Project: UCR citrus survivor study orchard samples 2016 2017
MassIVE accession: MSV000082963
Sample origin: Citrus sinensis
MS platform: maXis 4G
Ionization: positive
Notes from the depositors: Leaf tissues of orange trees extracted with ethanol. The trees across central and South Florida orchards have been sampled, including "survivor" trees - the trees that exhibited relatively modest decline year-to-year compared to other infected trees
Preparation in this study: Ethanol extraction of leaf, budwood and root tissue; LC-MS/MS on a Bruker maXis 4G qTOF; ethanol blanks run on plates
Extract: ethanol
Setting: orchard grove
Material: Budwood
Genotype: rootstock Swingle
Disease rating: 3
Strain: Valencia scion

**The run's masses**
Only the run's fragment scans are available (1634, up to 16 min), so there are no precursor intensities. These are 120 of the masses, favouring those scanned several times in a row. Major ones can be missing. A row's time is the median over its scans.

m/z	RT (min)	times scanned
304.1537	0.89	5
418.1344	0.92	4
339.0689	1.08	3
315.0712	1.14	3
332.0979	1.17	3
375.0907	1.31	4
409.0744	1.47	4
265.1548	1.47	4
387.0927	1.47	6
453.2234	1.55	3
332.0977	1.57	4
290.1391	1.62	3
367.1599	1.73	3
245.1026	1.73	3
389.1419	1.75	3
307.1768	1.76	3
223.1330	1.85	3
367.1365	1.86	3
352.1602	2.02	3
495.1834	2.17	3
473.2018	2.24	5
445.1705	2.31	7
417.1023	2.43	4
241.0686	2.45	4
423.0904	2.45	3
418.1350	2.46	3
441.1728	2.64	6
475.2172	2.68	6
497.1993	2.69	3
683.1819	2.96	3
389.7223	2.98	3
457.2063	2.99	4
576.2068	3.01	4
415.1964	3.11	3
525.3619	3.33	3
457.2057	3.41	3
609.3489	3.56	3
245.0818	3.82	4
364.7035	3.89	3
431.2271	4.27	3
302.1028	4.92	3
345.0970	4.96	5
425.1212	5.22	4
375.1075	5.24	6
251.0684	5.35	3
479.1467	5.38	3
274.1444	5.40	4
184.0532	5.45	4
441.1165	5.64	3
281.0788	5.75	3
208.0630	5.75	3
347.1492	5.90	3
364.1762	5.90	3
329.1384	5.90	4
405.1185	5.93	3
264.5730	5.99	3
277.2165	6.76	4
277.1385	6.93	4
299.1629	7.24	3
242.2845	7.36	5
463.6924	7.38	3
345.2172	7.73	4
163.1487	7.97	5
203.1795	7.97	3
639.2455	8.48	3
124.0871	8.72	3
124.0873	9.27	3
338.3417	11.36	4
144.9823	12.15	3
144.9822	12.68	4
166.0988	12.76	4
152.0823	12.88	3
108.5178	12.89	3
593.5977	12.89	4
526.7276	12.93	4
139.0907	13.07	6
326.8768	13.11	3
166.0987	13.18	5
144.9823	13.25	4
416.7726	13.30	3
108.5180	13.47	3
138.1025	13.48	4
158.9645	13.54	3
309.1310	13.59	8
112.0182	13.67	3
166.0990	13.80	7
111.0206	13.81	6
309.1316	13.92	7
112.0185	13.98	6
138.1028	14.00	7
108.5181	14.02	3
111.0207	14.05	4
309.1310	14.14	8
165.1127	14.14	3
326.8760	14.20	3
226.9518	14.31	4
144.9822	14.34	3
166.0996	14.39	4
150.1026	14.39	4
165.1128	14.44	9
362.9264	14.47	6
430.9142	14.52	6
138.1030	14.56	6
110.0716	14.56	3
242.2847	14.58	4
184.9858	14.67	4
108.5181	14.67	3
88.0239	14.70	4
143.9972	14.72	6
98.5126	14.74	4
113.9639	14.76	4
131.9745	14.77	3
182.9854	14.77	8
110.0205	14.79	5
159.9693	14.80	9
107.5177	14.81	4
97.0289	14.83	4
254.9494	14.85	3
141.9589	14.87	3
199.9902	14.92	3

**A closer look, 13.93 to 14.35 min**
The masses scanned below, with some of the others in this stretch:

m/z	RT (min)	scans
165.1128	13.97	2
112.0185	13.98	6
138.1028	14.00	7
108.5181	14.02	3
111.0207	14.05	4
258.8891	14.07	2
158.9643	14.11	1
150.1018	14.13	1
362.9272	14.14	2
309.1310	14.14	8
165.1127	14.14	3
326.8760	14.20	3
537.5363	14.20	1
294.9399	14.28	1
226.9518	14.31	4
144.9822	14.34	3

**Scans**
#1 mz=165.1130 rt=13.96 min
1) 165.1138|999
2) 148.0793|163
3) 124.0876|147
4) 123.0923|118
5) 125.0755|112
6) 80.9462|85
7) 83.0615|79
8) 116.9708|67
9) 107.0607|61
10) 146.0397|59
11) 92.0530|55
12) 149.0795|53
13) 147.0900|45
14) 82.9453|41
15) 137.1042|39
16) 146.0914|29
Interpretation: The ion is C8H13N4+. This scan alone may not settle the call.

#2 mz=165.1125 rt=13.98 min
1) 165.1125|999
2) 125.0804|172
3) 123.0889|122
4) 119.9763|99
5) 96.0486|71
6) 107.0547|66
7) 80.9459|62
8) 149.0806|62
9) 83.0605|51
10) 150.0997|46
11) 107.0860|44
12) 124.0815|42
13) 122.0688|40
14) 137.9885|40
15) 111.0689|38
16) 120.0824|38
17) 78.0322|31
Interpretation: Ion formula probably C8H13N4+. This scan alone may not settle the call.

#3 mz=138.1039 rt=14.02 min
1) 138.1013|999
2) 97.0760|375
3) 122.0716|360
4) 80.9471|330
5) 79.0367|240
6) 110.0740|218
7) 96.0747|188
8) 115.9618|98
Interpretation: The ion is C7H12N3+. This scan alone may not settle the call.

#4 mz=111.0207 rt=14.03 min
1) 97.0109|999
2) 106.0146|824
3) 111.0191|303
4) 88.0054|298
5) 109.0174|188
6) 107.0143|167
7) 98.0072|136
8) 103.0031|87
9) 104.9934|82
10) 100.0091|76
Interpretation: Ion formula probably C2H8O3P+. This scan alone may not settle the call.

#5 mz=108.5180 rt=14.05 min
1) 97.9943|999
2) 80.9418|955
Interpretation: Reads as inorganic or metal-containing ion. This scan alone may not settle the call. Estimated probability 0.74.

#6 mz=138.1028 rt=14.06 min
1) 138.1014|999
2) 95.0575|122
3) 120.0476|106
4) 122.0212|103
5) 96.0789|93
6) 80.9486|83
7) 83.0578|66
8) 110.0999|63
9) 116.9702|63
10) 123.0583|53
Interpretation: Ion formula probably C7H12N3+. This scan alone may not settle the call.

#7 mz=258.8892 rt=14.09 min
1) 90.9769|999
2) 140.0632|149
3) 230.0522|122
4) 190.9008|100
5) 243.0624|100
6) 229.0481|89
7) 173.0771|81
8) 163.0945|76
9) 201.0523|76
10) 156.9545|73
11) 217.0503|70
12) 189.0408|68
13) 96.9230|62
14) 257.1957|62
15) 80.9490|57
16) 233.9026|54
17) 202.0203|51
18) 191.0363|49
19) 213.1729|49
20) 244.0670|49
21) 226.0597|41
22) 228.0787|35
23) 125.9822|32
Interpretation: Likely salt cluster ion: CH5O4Cl2Na3K+. This scan alone may not settle the call. Estimated probability 0.94.

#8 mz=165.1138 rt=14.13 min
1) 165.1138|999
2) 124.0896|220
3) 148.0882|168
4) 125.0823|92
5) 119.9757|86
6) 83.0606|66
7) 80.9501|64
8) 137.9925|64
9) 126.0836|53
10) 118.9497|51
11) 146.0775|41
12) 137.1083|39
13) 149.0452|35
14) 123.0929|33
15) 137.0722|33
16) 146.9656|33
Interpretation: Ion formula probably C8H13N4+. This scan alone may not settle the call.

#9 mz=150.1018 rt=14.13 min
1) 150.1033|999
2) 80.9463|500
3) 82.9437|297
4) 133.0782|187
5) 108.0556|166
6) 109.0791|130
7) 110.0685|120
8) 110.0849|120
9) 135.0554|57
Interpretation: The ion is C8H12N3+. This scan alone may not settle the call.

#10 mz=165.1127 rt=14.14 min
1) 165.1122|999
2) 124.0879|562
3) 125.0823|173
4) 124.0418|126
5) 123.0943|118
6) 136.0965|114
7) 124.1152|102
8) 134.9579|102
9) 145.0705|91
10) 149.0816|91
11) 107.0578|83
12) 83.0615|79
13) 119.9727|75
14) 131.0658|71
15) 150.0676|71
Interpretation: The ion is C8H13N4+. This scan alone may not settle the call.

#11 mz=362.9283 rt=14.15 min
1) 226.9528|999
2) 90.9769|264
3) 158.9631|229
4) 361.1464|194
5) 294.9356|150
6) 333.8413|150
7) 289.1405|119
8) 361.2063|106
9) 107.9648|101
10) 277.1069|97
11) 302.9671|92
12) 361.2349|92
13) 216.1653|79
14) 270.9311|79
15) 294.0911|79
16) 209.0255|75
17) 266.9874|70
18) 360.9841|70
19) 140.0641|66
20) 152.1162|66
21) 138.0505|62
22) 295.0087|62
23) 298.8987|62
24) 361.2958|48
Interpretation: Reads as salt cluster ion. This scan alone may not settle the call. Estimated probability 0.74.

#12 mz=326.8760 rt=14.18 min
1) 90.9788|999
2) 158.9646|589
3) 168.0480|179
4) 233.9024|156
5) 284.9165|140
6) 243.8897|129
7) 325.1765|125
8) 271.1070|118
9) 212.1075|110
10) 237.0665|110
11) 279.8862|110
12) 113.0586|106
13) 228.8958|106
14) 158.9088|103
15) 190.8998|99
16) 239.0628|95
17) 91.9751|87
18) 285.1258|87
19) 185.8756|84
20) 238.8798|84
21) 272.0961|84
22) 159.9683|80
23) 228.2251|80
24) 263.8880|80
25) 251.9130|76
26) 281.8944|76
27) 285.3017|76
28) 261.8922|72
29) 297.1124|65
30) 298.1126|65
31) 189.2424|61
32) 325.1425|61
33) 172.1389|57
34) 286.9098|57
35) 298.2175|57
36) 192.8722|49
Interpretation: Likely salt cluster ion: C2H4O4Cl2F3Na3K+. This scan alone may not settle the call. Estimated probability 0.93.

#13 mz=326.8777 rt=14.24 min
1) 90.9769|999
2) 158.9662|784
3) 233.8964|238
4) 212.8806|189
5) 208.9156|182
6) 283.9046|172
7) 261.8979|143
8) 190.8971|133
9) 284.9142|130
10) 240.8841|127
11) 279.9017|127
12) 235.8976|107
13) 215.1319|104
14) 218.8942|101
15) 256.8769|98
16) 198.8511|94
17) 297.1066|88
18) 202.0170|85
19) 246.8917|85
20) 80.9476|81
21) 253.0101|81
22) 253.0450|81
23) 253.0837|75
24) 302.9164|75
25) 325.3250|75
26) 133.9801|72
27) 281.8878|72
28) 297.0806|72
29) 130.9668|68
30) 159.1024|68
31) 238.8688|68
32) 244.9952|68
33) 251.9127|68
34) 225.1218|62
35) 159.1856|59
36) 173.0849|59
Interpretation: Likely salt cluster ion: C2H4O4Cl2F3Na3K+. This scan alone may not settle the call. Estimated probability 0.93.

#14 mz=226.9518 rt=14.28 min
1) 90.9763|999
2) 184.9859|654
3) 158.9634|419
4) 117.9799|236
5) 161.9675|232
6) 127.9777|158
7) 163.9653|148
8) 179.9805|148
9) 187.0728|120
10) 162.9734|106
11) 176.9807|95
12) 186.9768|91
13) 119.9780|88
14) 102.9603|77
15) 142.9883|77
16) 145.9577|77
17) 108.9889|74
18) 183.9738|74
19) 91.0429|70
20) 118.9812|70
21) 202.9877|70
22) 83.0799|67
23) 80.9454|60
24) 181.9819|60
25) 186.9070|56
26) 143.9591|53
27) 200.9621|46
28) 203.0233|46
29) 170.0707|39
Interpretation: Reads as salt cluster ion. Estimated probability 0.80.

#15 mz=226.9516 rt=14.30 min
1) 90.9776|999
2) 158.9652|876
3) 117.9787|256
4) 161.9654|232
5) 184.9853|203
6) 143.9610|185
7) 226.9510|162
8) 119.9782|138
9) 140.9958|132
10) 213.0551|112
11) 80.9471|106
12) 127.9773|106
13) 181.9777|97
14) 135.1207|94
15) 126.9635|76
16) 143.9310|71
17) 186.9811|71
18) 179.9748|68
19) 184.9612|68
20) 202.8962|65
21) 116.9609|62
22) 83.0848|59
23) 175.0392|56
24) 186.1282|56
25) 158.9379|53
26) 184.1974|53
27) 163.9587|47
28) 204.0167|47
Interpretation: Reads as salt cluster ion. This scan alone may not settle the call. Estimated probability 0.78.

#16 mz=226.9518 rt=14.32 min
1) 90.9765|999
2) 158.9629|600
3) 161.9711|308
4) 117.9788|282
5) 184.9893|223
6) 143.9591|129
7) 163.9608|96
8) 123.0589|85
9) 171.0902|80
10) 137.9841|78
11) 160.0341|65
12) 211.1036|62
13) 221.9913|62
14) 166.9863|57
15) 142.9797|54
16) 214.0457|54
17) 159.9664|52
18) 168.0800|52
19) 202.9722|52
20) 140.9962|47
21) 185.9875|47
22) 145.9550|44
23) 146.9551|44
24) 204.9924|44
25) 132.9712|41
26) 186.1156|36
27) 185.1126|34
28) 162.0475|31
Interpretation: Reads as salt cluster ion. Estimated probability 0.80.

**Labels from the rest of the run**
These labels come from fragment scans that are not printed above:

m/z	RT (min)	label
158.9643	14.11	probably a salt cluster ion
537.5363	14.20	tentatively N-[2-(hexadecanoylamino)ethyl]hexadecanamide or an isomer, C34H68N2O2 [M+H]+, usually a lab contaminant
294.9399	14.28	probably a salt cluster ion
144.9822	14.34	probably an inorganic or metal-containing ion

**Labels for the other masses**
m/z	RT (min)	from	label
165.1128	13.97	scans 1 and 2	probably C8H13N4+
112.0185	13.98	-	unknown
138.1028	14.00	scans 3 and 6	probably C7H12N3+
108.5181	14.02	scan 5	probably an inorganic or metal-containing ion
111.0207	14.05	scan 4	tentatively C2H8O3P+
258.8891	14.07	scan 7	probably a salt cluster ion
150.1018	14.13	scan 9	probably C8H12N3+
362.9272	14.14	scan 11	probably a salt cluster ion
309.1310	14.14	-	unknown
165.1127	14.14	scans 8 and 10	tentatively C8H13N4+
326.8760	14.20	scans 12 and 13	probably a salt cluster ion
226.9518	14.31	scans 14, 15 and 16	probably a salt cluster ion